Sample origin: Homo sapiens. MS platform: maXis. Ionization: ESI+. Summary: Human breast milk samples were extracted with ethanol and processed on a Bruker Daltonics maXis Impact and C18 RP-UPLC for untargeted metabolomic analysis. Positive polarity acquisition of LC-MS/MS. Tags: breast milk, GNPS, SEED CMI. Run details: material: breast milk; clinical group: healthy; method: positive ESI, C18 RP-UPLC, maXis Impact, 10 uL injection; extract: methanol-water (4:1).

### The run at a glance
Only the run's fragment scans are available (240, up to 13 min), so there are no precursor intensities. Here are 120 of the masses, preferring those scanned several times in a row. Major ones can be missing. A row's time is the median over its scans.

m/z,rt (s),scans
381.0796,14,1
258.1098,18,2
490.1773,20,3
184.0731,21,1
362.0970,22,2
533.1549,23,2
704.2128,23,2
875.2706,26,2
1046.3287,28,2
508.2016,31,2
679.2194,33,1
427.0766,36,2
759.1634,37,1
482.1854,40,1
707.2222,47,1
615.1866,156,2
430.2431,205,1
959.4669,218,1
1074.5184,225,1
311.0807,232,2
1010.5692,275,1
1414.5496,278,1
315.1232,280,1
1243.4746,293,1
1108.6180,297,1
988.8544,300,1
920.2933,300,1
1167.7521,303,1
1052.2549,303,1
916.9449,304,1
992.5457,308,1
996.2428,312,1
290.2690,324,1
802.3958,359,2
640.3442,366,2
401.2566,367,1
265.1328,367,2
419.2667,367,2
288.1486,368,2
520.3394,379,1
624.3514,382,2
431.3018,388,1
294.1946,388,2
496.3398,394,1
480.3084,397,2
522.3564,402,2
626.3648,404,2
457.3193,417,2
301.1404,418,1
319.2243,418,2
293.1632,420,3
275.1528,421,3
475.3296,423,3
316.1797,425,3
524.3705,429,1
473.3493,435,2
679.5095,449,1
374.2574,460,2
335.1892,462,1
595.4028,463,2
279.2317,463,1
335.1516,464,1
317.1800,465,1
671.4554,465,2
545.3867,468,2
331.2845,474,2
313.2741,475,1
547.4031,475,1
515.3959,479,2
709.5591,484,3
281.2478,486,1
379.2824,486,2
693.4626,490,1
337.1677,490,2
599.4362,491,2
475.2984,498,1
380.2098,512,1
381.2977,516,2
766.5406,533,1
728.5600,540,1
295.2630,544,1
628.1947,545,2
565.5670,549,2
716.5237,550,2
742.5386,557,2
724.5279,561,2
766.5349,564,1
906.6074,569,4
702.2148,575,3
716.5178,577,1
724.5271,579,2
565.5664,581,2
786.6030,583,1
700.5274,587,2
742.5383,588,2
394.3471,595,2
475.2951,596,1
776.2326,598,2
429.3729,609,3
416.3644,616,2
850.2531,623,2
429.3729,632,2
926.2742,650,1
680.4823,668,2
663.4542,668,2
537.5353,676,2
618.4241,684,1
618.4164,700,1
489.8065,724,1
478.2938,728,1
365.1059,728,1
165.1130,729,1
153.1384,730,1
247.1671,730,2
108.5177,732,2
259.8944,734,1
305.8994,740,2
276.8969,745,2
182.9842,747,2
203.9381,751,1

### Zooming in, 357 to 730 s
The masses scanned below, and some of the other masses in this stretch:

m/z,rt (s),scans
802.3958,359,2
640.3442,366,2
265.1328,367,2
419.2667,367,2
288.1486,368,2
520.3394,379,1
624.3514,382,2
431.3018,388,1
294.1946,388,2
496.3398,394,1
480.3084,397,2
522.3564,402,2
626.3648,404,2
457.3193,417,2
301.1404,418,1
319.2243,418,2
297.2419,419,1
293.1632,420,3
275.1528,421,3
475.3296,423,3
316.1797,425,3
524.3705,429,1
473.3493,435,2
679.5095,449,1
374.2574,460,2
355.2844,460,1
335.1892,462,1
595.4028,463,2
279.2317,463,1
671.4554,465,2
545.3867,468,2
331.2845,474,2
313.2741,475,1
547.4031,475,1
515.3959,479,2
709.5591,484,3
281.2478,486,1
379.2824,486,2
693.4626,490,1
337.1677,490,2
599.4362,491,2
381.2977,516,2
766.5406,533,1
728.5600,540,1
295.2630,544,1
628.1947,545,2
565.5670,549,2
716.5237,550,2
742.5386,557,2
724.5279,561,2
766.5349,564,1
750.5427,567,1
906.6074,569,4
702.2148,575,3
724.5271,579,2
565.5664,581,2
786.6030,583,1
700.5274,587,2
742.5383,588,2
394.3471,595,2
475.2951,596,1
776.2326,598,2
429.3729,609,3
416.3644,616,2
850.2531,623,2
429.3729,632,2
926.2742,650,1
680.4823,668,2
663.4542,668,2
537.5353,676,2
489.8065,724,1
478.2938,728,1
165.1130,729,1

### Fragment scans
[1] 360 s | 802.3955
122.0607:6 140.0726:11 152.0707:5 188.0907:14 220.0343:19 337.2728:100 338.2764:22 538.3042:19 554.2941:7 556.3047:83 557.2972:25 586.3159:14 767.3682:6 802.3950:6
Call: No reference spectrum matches. No confident formula. Small ions: 152.0707 C8H10NO2+, 122.0607 C7H8NO+.

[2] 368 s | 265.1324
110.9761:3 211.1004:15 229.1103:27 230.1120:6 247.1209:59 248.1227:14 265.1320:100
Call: Ion formula probably C17H17N2O+. This scan alone may not settle the call.

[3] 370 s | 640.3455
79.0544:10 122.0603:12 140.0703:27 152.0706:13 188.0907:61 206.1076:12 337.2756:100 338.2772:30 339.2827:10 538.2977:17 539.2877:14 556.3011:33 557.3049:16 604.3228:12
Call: Ion C29H55NO12P+, likely [M+H]+ of C29H54NO12P; structure open. Confidence 0.93.
Possible structures for C29H54NO12P [M+H]+ (probability): 44% CCCCCC=CCC=CCCCCCCCC(=O)OCC(O)COP(=O)(O)OCCNCC1(O)OCC(O)C(O)C1O; 27% CCCCCC=CCC=CCCCCCCCC(=O)OC(CO)COP(=O)(O)OCCNCC1(O)OCC(O)C(O)C1O; 6% Hexosyl LPE 18:2, CCCCCC=CCC=CCCCCCCCC(=O)OC(CO)COP(=O)(O)OCCNC1OC(CO)C(O)C(O)C1O; 23% something else
Fragment ions: m/z 79.0544 C6H7+; m/z 122.0603 C7H8NO+; m/z 140.0703 C7H10NO2+; m/z 152.0706 C8H10NO2+; m/z 188.0907 C8H14NO4+; m/z 206.1076 C16H14+•; m/z 337.2756 C24H35N+•; m/z 556.3011 C28H47NO8P+; m/z 604.3228 C29H51NO10P+

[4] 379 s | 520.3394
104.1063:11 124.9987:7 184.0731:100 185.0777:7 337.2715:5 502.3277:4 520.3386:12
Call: [M+H]+ of LPC 18:2, C26H50NO7P (rule-based lipid annotation).
Fragment ions: m/z 104.1063 C5H14NO+; m/z 124.9987 C2H6O4P+; m/z 184.0731 C5H15NO4P+; m/z 337.2715 C21H37O3+; m/z 502.3277 C26H49NO6P+; m/z 520.3386 C26H51NO7P+ precursor

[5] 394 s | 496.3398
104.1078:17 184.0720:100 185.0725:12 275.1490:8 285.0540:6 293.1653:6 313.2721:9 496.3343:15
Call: Level 3: LPC 16:0 | C24H50NO7P | [M+H]+.
Fragment ions: m/z 104.1078 C5H14NO+; m/z 313.2721 C19H37O3+; m/z 496.3343 C24H51NO7P+ precursor

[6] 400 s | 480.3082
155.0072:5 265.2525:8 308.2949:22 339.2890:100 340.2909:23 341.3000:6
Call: lysophosphatidylethanolamine; LPE 18:1; C23H46NO7P; [M+H]+.
Fragment ions: m/z 265.2525 C18H33O+; m/z 308.2949 C20H38NO+; m/z 339.2890 C21H39O3+

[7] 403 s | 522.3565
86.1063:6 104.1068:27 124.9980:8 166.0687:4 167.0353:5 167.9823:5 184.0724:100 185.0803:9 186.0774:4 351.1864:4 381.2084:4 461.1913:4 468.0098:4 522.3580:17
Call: LPC 18:1, C26H52NO7P, [M+H]+; lysophosphatidylcholine by its class-specific fragments. The chain is known only by its carbons and double bonds.
Fragment ions: m/z 104.1068 C5H14NO+; m/z 184.0724 C5H15NO4P+; m/z 185.0803 C9H13O4+; m/z 522.3580 C26H53NO7P+ precursor

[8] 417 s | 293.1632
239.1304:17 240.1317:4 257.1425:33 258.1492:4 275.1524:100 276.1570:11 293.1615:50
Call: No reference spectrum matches. No confident formula. Precursor loses H2O to 275.1524, 2 H2O to 257.1425, 3 H2O to 239.1304.

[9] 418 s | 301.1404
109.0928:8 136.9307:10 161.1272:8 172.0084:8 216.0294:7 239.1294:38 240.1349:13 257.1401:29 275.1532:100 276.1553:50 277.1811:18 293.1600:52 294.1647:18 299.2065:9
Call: The ion is C16H22NaO4+. This ion alone may not settle the call. Some main peaks are unassigned, so the spectrum may be mixed.

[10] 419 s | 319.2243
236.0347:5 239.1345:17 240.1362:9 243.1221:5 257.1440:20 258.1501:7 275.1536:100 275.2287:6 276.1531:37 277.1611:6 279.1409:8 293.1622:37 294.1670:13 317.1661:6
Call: The ion is C18H32NaO3+. This ion alone may not settle the call. Some main peaks are unassigned, so the spectrum may be mixed.

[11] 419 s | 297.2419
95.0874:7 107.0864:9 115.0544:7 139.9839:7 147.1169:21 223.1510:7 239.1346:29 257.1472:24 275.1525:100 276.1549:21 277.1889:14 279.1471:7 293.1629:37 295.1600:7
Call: Ion formula probably C18H33O3+. This scan alone may not settle the call. Some main peaks are unassigned, so the spectrum may be mixed.

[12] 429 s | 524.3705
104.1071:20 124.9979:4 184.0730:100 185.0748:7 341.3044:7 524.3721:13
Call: [M+H]+ of LPC 18:0, C26H54NO7P (rule-based lipid annotation).
Fragment ions: m/z 104.1071 C5H14NO+; m/z 184.0730 C5H15NO4P+; m/z 341.3044 C21H41O3+; m/z 524.3721 C26H55NO7P+ precursor

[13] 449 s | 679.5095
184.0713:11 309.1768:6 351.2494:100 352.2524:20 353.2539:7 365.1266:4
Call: Ion formula probably C38H72NaO8+. Confidence 0.61.
Fragment ions: m/z 351.2494 C19H36NaO4+

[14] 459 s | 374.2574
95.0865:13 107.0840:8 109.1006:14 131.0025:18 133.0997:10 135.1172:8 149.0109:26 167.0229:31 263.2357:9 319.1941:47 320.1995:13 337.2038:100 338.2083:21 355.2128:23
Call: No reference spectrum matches. No confident formula. Small ions: 135.1172 C10H15+, 109.1006 C8H13+.

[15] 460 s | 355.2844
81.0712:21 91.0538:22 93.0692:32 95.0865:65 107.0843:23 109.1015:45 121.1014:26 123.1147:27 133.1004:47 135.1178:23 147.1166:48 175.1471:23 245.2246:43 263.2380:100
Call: The ion is C21H39O4+. This scan alone may not settle the call.

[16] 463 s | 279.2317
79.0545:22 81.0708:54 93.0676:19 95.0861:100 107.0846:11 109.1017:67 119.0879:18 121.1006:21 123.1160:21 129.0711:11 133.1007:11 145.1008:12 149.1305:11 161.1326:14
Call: Likely the lipid FA 18:3 (C18H30O2, [M+H]+). Confidence 0.80.
Fragment ions: m/z 79.0545 C6H7+; m/z 95.0861 C7H11+; m/z 107.0846 C8H11+; m/z 109.1017 C8H13+; m/z 121.1006 C9H13+; m/z 123.1160 C9H15+; m/z 133.1007 C10H13+; m/z 145.1008 C11H13+; m/z 161.1326 C12H17+

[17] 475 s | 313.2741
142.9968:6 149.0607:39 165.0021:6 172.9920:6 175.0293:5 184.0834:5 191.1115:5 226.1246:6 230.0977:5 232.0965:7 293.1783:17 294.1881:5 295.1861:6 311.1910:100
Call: Ion formula probably C19H37O3+. This ion alone may not settle the call. Some main peaks are unassigned, so the spectrum may be mixed.

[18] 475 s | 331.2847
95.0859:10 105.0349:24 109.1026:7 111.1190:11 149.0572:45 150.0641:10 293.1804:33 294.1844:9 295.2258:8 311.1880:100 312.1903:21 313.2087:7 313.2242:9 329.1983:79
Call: The ion is C19H39O4+. This scan alone may not settle the call. Some main peaks are unassigned, so the spectrum may be mixed.

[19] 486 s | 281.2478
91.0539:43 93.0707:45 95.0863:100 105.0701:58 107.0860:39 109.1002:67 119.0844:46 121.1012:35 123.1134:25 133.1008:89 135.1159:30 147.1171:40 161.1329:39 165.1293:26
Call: The ion is C18H33O2+. This scan alone may not settle the call. Confidence 0.98.
Fragment ions: m/z 91.0539 C7H7+; m/z 93.0707 C7H9+; m/z 95.0863 C7H11+; m/z 105.0701 C8H9+; m/z 107.0860 C8H11+; m/z 109.1002 C8H13+; m/z 119.0844 C9H11+; m/z 121.1012 C9H13+; m/z 133.1008 C10H13+; m/z 135.1159 C10H15+; m/z 147.1171 C11H15+

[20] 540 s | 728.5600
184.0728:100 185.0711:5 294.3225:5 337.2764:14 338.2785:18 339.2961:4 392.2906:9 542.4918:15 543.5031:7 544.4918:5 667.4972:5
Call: The ion is C41H79NO7P+. Confidence 0.94. Likely class: Glycerophospholipids.
Fragment ions: m/z 184.0728 C5H15NO4P+; m/z 337.2764 C24H35N+•; m/z 392.2906 C20H43NO4P+; m/z 542.4918 C36H64NO2+

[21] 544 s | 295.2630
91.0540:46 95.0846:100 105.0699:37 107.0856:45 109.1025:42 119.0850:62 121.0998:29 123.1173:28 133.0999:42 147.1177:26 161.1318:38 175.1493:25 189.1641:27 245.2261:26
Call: The ion is C19H35O2+. Confidence 1.00.
Fragment ions: m/z 91.0540 C7H7+; m/z 95.0846 C7H11+; m/z 105.0699 C8H9+; m/z 107.0856 C8H11+; m/z 119.0850 C9H11+; m/z 123.1173 C9H15+; m/z 161.1318 C12H17+; m/z 245.2261 C18H29+

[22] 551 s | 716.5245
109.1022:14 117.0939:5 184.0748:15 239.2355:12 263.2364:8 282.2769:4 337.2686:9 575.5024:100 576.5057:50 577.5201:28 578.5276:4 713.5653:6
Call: The ion is C39H75NO8P+. Confidence 1.00.
Fragment ions: m/z 184.0748 C12H10NO+; m/z 239.2355 C16H31O+; m/z 263.2364 C18H31O+; m/z 575.5024 C37H67O4+; m/z 577.5201 C37H69O4+

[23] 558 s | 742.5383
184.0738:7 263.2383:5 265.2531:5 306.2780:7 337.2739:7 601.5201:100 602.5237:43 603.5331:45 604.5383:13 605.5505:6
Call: The ion is C41H77NO8P+. Confidence 0.99. Likely class: Glycerophospholipids.
Fragment ions: m/z 184.0738 C5H15NO4P+; m/z 265.2531 C18H33O+; m/z 306.2780 C20H36NO+; m/z 337.2739 C21H37O3+; m/z 601.5201 C39H69O4+; m/z 603.5331 C39H71O4+; m/z 605.5505 C39H73O4+

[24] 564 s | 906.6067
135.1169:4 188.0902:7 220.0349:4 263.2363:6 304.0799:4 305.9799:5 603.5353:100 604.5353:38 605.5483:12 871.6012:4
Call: The ion is C47H89NO13P+. Confidence 0.99.
Fragment ions: m/z 135.1169 C10H15+; m/z 263.2363 C18H31O+; m/z 603.5353 C39H71O4+; m/z 605.5483 C39H73O4+

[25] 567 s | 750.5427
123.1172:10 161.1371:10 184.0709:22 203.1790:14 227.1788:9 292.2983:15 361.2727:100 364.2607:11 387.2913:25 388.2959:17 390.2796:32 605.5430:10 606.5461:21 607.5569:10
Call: The ion is C43H77NO7P+. Confidence 0.98. Likely class: Glycerophospholipids.
Fragment ions: m/z 123.1172 C9H15+; m/z 203.1790 C15H23+; m/z 227.1788 C17H23+; m/z 292.2983 C20H38N+; m/z 361.2727 C23H37O3+; m/z 364.2607 C18H39NO4P+; m/z 387.2913 C28H37N+•; m/z 388.2959 C21H43NO3P+; m/z 390.2796 C27H36NO+; m/z 606.5461 C38H72NO4+

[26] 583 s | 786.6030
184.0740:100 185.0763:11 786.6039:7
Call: phosphatidylcholine; PC 36:2; C44H84NO8P; [M+H]+. Sum composition; the individual chains are not resolved.
Fragment ions: m/z 184.0740 C5H15NO4P+; m/z 786.6039 C44H85NO8P+ precursor

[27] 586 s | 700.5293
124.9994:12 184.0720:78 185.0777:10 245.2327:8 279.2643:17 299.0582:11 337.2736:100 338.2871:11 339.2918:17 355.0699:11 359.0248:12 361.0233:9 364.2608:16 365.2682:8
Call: Ion formula probably C39H75NO7P+. Confidence 0.76.
Fragment ions: m/z 124.9994 C2H6O4P+; m/z 184.0720 C5H15NO4P+; m/z 337.2736 C21H37O3+; m/z 339.2918 C24H37N+•; m/z 364.2608 C18H39NO4P+; m/z 365.2682 C22H37O4+

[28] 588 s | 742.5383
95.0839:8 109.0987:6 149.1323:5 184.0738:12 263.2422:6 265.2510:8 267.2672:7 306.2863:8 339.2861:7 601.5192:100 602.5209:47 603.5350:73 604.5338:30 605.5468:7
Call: The ion is C41H77NO8P+. Confidence 0.99.
Fragment ions: m/z 149.1323 C11H17+; m/z 184.0738 C5H15NO4P+; m/z 265.2510 C18H33O+; m/z 267.2672 C18H35O+; m/z 601.5192 C39H69O4+; m/z 603.5350 C39H71O4+; m/z 605.5468 C39H73O4+

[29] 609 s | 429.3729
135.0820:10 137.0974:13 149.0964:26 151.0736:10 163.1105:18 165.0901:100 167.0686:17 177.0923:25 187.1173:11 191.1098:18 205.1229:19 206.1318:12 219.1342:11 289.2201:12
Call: The ion is C29H49O2+. Confidence 0.98.
Fragment ions: m/z 149.0964 C10H13O+; m/z 163.1105 C11H15O+; m/z 165.0901 C10H13O2+; m/z 205.1229 C13H17O2+

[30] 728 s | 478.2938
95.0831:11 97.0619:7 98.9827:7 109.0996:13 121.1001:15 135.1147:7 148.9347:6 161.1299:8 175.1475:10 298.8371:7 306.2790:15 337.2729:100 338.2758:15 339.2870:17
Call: Level 3: LPE 18:2 | C23H44NO7P | [M+H]+. Double-bond position and branching are not determined.
Fragment ions: m/z 121.1001 C9H13+; m/z 175.1475 C13H19+; m/z 306.2790 C20H36NO+; m/z 337.2729 C21H37O3+; m/z 339.2870 C21H39O3+

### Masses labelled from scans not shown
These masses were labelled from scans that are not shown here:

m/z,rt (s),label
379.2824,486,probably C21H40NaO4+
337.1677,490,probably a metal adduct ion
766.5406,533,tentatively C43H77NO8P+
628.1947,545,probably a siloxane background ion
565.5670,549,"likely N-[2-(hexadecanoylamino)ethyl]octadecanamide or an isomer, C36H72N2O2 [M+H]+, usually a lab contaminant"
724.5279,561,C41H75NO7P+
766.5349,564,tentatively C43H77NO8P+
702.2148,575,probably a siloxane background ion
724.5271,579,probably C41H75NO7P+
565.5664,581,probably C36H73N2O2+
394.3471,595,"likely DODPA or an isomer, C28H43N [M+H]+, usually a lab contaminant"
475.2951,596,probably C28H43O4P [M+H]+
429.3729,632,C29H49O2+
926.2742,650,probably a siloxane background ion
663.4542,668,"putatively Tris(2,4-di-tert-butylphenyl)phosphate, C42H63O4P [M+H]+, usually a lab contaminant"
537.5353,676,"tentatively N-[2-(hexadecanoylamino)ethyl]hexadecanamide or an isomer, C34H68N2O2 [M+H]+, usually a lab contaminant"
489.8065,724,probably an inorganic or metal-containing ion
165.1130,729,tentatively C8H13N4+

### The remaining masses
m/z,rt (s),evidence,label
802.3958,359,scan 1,unknown
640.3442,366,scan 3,probably C29H54NO12P [M+H]+
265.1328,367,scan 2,tentatively C17H17N2O+
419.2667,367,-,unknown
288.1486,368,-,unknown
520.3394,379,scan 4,"LPC 18:2, C26H50NO7P [M+H]+"
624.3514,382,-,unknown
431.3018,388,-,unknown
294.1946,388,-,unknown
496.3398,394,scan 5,"LPC 16:0, C24H50NO7P [M+H]+"
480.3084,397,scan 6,"LPE 18:1, C23H46NO7P [M+H]+"
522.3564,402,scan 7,"LPC 18:1, C26H52NO7P [M+H]+"
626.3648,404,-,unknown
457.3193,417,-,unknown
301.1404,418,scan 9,probably C16H22NaO4+ (the spectrum may be mixed)
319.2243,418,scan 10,probably C18H32NaO3+ (the spectrum may be mixed)
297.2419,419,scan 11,tentatively C18H33O3+ (the spectrum may be mixed)
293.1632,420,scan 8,unknown
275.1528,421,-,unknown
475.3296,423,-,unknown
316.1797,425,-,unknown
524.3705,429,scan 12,"LPC 18:0, C26H54NO7P [M+H]+"
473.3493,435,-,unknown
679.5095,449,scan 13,tentatively C38H72NaO8+
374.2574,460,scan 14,unknown
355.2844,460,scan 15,probably C21H39O4+
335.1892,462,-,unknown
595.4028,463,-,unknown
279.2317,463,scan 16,"likely FA 18:3, C18H30O2 [M+H]+"
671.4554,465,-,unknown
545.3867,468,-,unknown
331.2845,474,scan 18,probably C19H39O4+ (the spectrum may be mixed)
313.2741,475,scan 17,tentatively C19H37O3+ (the spectrum may be mixed)
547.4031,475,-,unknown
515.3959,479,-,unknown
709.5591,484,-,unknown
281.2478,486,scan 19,probably C18H33O2+
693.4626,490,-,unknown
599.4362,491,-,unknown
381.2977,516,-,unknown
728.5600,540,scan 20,C41H79NO7P+
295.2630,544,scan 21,C19H35O2+
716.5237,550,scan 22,C39H75NO8P+
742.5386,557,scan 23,C41H77NO8P+
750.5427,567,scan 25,C43H77NO7P+
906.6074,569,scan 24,C47H89NO13P+
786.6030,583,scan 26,"PC 36:2, C44H84NO8P [M+H]+"
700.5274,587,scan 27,tentatively C39H75NO7P+
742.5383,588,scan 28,C41H77NO8P+
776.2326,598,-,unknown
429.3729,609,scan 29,C29H49O2+
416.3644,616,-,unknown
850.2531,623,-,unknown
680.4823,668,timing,"probably [M+NH4]+ of the molecule that gives 663.4542 (putatively Tris(2,4-di-tert-butylphenyl)phosphate), usually a lab contaminant"
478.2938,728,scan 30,"LPE 18:2, C23H44NO7P [M+H]+"

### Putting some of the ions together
- At 668 s, 2 masses probably come from one molecule, putatively Tris(2,4-di-tert-butylphenyl)phosphate (C42H63O4P), usually a lab contaminant: 663.4542 [M+H]+ and 680.4823 [M+NH4]+.